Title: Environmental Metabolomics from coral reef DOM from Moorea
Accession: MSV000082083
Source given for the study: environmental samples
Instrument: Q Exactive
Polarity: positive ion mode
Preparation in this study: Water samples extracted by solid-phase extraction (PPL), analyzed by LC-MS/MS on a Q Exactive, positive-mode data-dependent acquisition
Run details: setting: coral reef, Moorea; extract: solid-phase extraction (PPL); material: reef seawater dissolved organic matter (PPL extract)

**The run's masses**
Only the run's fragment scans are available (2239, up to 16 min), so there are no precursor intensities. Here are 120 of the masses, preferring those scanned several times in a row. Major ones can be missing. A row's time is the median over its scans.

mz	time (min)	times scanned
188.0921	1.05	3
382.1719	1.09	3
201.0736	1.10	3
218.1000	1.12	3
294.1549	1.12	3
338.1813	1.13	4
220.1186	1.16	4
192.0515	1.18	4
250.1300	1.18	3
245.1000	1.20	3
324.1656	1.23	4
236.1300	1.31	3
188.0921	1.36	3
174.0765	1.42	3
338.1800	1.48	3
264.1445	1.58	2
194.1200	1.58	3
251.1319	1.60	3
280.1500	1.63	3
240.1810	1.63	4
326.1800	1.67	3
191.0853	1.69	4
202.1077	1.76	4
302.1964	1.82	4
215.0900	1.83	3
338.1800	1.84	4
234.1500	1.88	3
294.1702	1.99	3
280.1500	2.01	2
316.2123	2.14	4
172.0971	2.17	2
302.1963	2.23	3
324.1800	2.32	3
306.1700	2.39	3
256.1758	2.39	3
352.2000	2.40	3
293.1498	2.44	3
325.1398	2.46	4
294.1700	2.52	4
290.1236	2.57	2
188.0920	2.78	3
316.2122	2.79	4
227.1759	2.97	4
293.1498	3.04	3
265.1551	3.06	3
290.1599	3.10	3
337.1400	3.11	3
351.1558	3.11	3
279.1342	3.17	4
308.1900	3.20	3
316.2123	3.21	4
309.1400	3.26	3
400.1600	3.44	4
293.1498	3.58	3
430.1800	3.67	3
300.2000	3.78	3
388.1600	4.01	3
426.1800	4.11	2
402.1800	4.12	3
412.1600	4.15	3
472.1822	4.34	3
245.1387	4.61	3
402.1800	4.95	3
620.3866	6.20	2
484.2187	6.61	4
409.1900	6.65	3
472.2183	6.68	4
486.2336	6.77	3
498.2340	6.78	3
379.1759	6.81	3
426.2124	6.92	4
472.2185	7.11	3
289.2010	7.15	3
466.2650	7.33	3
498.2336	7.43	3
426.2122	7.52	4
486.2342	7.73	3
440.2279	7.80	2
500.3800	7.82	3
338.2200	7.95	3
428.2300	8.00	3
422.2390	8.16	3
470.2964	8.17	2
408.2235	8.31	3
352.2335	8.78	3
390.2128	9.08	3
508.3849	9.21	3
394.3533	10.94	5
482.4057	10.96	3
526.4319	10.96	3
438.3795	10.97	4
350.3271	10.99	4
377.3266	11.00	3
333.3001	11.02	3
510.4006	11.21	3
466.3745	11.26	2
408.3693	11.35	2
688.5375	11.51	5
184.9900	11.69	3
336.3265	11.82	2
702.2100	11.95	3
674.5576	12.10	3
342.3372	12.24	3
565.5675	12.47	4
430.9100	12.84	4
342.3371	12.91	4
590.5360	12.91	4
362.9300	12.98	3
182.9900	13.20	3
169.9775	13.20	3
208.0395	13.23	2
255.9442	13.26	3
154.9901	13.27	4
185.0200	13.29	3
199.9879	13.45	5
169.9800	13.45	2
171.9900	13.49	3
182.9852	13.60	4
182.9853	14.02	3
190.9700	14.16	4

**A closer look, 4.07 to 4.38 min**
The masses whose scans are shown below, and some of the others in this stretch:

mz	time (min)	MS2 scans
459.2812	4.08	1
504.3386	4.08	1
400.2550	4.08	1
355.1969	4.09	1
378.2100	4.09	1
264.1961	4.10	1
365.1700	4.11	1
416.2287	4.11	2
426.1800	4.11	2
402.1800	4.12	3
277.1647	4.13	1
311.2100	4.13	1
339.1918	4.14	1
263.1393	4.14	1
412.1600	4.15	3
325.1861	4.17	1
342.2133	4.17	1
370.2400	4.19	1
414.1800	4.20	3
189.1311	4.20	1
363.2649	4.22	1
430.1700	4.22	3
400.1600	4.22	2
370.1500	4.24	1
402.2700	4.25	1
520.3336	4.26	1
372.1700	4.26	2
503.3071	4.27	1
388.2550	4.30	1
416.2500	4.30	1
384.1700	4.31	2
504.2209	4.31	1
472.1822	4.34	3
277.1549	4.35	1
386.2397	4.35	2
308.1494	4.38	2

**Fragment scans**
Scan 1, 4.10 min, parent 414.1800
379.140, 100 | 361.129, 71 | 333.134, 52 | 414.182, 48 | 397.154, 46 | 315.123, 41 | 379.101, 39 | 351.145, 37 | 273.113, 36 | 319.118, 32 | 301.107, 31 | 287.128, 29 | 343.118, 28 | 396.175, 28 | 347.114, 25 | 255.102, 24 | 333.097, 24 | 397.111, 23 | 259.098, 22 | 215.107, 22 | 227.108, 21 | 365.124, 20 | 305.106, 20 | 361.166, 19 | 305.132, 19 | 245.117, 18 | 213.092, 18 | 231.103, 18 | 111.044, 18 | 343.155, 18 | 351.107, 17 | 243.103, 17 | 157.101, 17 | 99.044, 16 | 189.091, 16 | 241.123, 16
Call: Likely metal adduct ion.

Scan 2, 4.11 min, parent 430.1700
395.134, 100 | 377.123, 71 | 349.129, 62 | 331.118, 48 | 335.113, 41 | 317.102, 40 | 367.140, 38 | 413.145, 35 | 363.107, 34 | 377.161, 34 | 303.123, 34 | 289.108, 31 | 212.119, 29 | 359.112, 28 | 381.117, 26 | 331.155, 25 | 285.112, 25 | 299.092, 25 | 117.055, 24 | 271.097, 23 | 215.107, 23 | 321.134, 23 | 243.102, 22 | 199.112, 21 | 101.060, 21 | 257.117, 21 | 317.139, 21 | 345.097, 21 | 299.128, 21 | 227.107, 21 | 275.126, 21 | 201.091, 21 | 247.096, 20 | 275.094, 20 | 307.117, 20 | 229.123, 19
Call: Ion C19H28NO10+, likely [M+NH4]+ of C19H24O10; structure open.
Peak formulas, by exact mass: 101.060 = C5H9O2+; 117.055 = C5H9O3+; 199.112 = C14H15O+; 201.091 = C13H13O2+; 215.107 = C14H15O2+; 227.107 = C15H15O2+; 229.123 = C15H17O2+; 247.096 = C14H15O4+; 257.117 = C16H17O3+; 271.097 = C16H15O4+; 285.112 = C17H17O4+; 289.108 = C16H17O5+; 299.092 = C17H15O5+; 299.128 = C18H19O4+; 303.123 = C17H19O5+; 307.117 = C16H19O6+; 317.102 = C17H17O6+; 317.139 = C18H21O5+; 321.134 = C17H21O6+; 331.118 = C18H19O6+; 335.113 = C17H19O7+; 345.097 = C18H17O7+; 349.129 = C18H21O7+; 359.112 = C19H19O7+; 363.107 = C18H19O8+; 367.140 = C18H23O8+ loss of CH5NO2; 377.123 = C19H21O8+ loss of 2 H2O + NH3; 381.117 = C18H21O9+; 395.134 = C19H23O9+ loss of H2O + NH3; 413.145 = C19H25O10+ loss of NH3

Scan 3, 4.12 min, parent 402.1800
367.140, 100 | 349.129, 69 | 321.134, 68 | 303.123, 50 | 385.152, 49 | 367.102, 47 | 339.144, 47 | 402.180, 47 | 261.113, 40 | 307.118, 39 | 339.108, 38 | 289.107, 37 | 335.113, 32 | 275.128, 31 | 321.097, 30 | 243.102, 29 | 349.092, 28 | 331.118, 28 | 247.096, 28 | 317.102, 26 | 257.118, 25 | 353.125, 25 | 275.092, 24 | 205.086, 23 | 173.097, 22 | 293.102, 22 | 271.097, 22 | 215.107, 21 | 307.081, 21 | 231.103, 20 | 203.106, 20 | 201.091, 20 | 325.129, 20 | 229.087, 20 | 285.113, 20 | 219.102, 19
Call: Probably not a sample metabolite as such: calcium adduct ion, CaC17H32NO7+.

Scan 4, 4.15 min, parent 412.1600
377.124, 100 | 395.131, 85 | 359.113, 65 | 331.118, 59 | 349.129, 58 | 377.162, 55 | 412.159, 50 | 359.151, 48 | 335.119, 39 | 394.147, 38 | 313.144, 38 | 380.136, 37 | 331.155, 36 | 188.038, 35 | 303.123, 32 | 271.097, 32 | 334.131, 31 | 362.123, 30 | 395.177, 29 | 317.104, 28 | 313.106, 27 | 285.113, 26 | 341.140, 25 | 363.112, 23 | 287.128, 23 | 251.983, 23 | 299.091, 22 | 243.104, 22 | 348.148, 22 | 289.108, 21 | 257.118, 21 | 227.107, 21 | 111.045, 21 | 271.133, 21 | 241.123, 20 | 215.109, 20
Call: Ion formula C19H26NO9+; adduct and structure open.
Peak formulas, by exact mass: 111.045 = C6H7O2+; 227.107 = C15H15O2+; 241.123 = C16H17O2+; 257.118 = C16H17O3+; 271.097 = C16H15O4+; 271.133 = C17H19O3+; 285.113 = C17H17O4+; 287.128 = C17H19O4+; 289.108 = C16H17O5+; 299.091 = C17H15O5+; 303.123 = C17H19O5+; 331.118 = C18H19O6+; 349.129 = C18H21O7+ loss of CH5NO2; 359.113 = C19H19O7+ loss of 2 H2O + NH3; 362.123 = C18H20NO7+; 377.124 = C19H21O8+ loss of H2O + NH3; 380.136 = C18H22NO8+ loss of CH4O; 412.159 = precursor

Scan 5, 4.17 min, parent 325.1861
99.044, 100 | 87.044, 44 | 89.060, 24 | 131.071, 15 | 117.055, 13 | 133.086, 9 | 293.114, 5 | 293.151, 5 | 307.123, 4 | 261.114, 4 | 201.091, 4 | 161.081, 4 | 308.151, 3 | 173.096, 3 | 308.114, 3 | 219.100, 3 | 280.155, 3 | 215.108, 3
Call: Ion C14H29O8+, likely [M+H]+ of C14H28O8; structure open.
Possible structures for C14H28O8 [M+H]+ (probability): COC(=O)CCOCCOCCOCCOCCOCCO, p=0.14; none of these, p=0.86
Peak formulas, by exact mass: 87.044 = C4H7O2+; 89.060 = C4H9O2+; 99.044 = C5H7O2+; 117.055 = C5H9O3+; 131.071 = C6H11O3+; 133.086 = C6H13O3+

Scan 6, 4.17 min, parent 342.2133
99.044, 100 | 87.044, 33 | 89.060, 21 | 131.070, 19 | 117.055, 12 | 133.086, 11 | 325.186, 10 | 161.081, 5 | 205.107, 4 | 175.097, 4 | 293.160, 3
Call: Elutes with scan 5, and the two masses fit one molecule, C14H28O8, as [M+H]+ there and [M+NH4]+ here. So this ion is probably C14H32NO8+.
Possible structures for C14H28O8 [M+NH4]+ (probability): COC(=O)CCOCCOCCOCCOCCOCCO, p=0.23; none of these, p=0.77
Peak formulas, by exact mass: 87.044 = C4H7O2+; 89.060 = C4H9O2+; 99.044 = C5H7O2+; 117.055 = C5H9O3+; 131.070 = C6H11O3+; 133.086 = C6H13O3+; 161.081 = C7H13O4+; 325.186 = C14H29O8+ loss of NH3

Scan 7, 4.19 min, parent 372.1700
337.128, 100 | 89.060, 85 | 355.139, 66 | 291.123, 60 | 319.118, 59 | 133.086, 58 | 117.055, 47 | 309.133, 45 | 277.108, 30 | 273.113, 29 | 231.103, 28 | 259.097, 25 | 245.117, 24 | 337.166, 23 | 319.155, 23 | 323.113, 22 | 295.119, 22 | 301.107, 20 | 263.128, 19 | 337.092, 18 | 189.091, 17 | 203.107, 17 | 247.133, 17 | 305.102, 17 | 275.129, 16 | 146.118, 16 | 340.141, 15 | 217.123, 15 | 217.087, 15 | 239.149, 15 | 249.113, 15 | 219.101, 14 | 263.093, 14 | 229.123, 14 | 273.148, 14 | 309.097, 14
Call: Probably not a sample metabolite as such: calcium adduct ion, CaC16H30NO6+.

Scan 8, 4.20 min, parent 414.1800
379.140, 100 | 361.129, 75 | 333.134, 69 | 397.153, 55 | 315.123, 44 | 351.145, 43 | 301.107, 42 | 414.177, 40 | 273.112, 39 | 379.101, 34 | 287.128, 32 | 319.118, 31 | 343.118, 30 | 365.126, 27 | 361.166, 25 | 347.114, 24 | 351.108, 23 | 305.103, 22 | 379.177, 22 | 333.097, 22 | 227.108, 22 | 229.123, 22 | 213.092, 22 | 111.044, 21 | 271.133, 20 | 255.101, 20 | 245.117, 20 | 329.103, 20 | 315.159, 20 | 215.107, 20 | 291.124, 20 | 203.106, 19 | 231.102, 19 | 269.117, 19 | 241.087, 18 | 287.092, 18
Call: Likely metal adduct ion.

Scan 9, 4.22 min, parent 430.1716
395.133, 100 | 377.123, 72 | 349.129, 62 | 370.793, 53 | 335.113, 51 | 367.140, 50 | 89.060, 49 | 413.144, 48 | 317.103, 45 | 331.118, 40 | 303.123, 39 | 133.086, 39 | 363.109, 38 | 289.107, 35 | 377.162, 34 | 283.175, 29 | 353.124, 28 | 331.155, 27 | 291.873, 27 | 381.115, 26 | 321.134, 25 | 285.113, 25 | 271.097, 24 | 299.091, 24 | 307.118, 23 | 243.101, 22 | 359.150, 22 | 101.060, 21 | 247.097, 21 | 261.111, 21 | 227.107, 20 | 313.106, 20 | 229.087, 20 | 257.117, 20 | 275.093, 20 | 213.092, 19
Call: Ion C19H28NO10+, likely [M+NH4]+ of C19H24O10; structure open.
Peak formulas, by exact mass: 89.060 = C4H9O2+; 101.060 = C5H9O2+; 133.086 = C6H13O3+; 213.092 = C14H13O2+; 227.107 = C15H15O2+; 229.087 = C14H13O3+; 247.097 = C14H15O4+; 257.117 = C16H17O3+; 271.097 = C16H15O4+; 285.113 = C17H17O4+; 289.107 = C16H17O5+; 299.091 = C17H15O5+; 303.123 = C17H19O5+; 307.118 = C16H19O6+; 313.106 = C18H17O5+; 317.103 = C17H17O6+; 321.134 = C17H21O6+; 331.118 = C18H19O6+; 335.113 = C17H19O7+; 349.129 = C18H21O7+; 353.124 = C17H21O8+ loss of C2H7NO2; 363.109 = C18H19O8+; 367.140 = C18H23O8+ loss of CH5NO2; 377.123 = C19H21O8+ loss of 2 H2O + NH3; 395.133 = C19H23O9+ loss of H2O + NH3; 413.144 = C19H25O10+ loss of NH3

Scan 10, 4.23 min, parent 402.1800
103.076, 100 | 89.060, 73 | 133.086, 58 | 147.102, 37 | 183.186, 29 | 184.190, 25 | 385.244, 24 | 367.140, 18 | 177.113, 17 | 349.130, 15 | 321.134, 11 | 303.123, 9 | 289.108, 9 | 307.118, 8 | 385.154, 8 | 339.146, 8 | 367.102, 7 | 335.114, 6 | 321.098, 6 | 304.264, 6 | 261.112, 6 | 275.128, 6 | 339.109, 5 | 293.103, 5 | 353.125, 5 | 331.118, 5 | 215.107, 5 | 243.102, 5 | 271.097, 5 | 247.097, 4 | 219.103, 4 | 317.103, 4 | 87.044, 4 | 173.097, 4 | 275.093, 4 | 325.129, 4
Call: Probably not a sample metabolite as such: calcium adduct ion, CaC17H32NO7+. A better scan would help confirm this.

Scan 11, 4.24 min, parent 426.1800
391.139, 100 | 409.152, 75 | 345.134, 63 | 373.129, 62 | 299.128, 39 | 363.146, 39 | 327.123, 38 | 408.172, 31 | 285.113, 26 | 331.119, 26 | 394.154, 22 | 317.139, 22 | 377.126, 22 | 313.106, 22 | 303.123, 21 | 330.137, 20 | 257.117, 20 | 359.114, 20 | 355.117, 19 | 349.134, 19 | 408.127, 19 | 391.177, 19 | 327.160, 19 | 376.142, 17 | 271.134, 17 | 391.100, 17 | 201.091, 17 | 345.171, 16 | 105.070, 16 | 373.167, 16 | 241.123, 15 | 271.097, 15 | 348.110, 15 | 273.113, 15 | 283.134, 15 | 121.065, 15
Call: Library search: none. No confident formula. Losses from the precursor: CH4O to 394.154. Low-mass fragments fit 121.065 C8H9O+, 105.070 C8H9+.

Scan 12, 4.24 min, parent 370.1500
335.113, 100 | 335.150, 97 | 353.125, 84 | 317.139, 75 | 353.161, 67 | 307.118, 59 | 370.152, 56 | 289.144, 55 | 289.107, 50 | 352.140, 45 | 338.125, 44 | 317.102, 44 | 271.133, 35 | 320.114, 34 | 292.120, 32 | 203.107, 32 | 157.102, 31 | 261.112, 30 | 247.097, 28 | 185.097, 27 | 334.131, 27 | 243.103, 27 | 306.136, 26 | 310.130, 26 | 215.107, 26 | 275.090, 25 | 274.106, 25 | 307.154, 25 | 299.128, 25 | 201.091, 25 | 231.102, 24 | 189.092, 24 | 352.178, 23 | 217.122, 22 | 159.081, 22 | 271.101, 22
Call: Ion formula C17H24NO8+; adduct and structure open.
Peak formulas, by exact mass: 157.102 = C12H13+; 159.081 = C11H11O+; 185.097 = C13H13O+; 189.092 = C12H13O2+; 201.091 = C13H13O2+; 203.107 = C13H15O2+; 215.107 = C14H15O2+; 217.122 = C14H17O2+; 231.102 = C14H15O3+; 243.103 = C15H15O3+; 247.097 = C14H15O4+; 261.112 = C15H17O4+; 274.106 = C12H18O7+•; 289.107 = C16H17O5+; 307.118 = C16H19O6+ loss of CH5NO2; 310.130 = C15H20NO6+ loss of C2H4O2; 317.102 = C17H17O6+ loss of 2 H2O + NH3; 320.114 = C16H18NO6+; 335.113 = C17H19O7+ loss of H2O + NH3; 338.125 = C16H20NO7+ loss of CH4O; 352.140 = C17H22NO7+ loss of H2O; 353.125 = C17H21O8+ loss of NH3; 370.152 = precursor

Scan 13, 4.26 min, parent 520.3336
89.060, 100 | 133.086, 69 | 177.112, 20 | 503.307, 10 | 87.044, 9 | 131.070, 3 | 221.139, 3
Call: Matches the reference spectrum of undecaethylene glycol. Formula C22H46O12, ion [M+NH4]+, structure OCCOCCOCCOCCOCCOCCOCCOCCOCCOCCOCCO. (Organic oxygen compounds / Organooxygen compounds).
Peak formulas, by exact mass: 87.044 = C4H7O2+; 89.060 = C4H9O2+ (*CCOCCO); 131.070 = C6H11O3+; 133.086 = C6H13O3+ (*CCOCCOCCO); 177.112 = C8H17O4+ (*CCOCCOCCOCCO); 221.139 = C10H21O5+ (*CCOCCOCCOCCOCCO); 503.307 = C22H47O12+ loss of NH3

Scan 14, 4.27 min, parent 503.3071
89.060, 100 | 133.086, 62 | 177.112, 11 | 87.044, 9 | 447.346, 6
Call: Appears at about the same time as scan 13, and the two masses fit one molecule, C22H46O12, as [M+NH4]+ there and [M+H]+ here. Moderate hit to undecaethylene glycol, OCCOCCOCCOCCOCCOCCOCCOCCOCCOCCOCCO; C22H46O12 as [M+H]+. The formula is firmer than the structure. (Organic oxygen compounds > Organooxygen compounds).
Peak formulas, by exact mass: 87.044 = C4H7O2+; 89.060 = C4H9O2+; 133.086 = C6H13O3+; 177.112 = C8H17O4+

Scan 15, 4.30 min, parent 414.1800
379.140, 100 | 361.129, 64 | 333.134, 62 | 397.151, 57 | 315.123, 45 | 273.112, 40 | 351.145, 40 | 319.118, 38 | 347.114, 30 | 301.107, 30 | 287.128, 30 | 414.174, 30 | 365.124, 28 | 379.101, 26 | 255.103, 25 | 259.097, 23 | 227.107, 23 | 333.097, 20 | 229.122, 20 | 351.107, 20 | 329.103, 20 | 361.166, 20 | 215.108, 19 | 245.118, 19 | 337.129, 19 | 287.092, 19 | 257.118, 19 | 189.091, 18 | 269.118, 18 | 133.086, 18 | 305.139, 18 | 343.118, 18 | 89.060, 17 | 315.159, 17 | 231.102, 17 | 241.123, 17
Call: Likely metal adduct ion.

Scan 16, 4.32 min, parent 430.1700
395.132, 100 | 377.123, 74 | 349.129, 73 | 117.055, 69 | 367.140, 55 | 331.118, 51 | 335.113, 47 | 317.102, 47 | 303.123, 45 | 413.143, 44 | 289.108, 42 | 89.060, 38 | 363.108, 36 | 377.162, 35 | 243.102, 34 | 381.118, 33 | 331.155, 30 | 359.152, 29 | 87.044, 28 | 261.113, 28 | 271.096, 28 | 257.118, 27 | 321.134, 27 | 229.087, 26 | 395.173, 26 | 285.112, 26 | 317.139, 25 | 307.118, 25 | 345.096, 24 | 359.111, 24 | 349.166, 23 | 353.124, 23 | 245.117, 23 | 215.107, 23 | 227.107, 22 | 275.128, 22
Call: Ion C19H28NO10+, likely [M+NH4]+ of C19H24O10; structure open.
Peak formulas, by exact mass: 87.044 = C4H7O2+; 89.060 = C4H9O2+; 117.055 = C5H9O3+; 215.107 = C14H15O2+; 227.107 = C15H15O2+; 229.087 = C14H13O3+; 245.117 = C15H17O3+; 257.118 = C16H17O3+; 261.113 = C15H17O4+; 271.096 = C16H15O4+; 275.128 = C16H19O4+; 285.112 = C17H17O4+; 289.108 = C16H17O5+; 303.123 = C17H19O5+; 307.118 = C16H19O6+; 317.102 = C17H17O6+; 317.139 = C18H21O5+; 321.134 = C17H21O6+; 331.118 = C18H19O6+; 335.113 = C17H19O7+; 345.096 = C18H17O7+; 349.129 = C18H21O7+; 353.124 = C17H21O8+ loss of C2H7NO2; 363.108 = C18H19O8+; 367.140 = C18H23O8+ loss of CH5NO2; 377.123 = C19H21O8+ loss of 2 H2O + NH3; 381.118 = C18H21O9+

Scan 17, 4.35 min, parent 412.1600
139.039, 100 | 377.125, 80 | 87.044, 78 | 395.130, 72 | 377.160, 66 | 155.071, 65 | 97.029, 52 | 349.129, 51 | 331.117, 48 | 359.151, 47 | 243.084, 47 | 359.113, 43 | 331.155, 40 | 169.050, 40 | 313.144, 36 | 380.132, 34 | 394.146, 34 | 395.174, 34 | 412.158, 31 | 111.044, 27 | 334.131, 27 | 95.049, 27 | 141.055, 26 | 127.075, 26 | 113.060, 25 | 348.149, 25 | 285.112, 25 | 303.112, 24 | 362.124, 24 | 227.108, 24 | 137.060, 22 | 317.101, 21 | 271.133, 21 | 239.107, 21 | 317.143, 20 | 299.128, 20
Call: Ion formula C19H26NO9+; adduct and structure open. A better scan would help confirm this.
Peak formulas, by exact mass: 87.044 = C4H7O2+; 95.049 = C6H7O+; 97.029 = C5H5O2+; 111.044 = C6H7O2+; 113.060 = C6H9O2+; 127.075 = C7H11O2+; 137.060 = C8H9O2+; 139.039 = C7H7O3+; 141.055 = C7H9O3+; 155.071 = C8H11O3+; 169.050 = C8H9O4+; 227.108 = C15H15O2+; 239.107 = C16H15O2+; 271.133 = C17H19O3+; 285.112 = C17H17O4+; 299.128 = C18H19O4+; 317.101 = C17H17O6+; 331.117 = C18H19O6+; 349.129 = C18H21O7+ loss of CH5NO2; 359.113 = C19H19O7+ loss of 2 H2O + NH3; 362.124 = C18H20NO7+; 377.125 = C19H21O8+ loss of H2O + NH3; 412.158 = precursor

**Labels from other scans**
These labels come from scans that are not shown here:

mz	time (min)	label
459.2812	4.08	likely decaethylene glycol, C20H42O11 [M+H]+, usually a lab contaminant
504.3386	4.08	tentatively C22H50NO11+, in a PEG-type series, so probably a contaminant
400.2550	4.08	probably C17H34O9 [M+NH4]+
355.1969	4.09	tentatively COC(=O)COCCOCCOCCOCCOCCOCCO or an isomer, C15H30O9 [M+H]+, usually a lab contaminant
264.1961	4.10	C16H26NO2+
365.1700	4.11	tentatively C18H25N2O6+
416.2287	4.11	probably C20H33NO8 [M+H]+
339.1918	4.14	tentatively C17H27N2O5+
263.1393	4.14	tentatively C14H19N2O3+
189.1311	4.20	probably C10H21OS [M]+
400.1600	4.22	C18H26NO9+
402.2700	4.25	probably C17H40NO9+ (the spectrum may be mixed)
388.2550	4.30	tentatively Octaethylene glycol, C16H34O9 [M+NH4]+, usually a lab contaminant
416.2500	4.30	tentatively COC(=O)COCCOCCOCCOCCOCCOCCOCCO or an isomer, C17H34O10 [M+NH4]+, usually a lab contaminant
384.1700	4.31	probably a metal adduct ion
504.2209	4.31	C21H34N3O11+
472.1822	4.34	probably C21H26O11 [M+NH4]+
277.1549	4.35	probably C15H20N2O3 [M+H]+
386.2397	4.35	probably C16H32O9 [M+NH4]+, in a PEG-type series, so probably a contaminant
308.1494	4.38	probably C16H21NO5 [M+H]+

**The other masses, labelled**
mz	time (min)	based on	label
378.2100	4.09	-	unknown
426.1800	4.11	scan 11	unknown
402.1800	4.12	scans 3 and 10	probably a calcium adduct ion
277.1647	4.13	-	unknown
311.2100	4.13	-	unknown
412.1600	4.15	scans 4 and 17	C19H26NO9+
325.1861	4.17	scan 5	probably C14H28O8 [M+H]+
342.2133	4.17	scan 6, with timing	probably [M+NH4]+ of the molecule that gives 325.1861 (C14H28O8)
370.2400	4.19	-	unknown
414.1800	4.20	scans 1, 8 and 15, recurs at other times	probably a metal adduct ion (perhaps background, or a peak's tail)
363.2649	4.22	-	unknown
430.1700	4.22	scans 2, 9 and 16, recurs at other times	probably C19H24O10 [M+NH4]+ (perhaps background, or a peak's tail)
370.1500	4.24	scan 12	C17H24NO8+
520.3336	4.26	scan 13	putatively undecaethylene glycol, C22H46O12 [M+NH4]+, usually a lab contaminant
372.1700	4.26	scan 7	probably a calcium adduct ion
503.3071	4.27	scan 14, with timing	probably [M+H]+ of the molecule that gives 520.3336 (putatively undecaethylene glycol), usually a lab contaminant

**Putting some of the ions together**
- At 4.17 min, 2 masses probably come from one molecule, C14H28O8: 325.1861 [M+H]+ and 342.2133 [M+NH4]+.
- At 4.26 min, 2 masses probably come from one molecule, putatively undecaethylene glycol (C22H46O12), usually a lab contaminant: 520.3336 [M+NH4]+ and 503.3071 [M+H]+.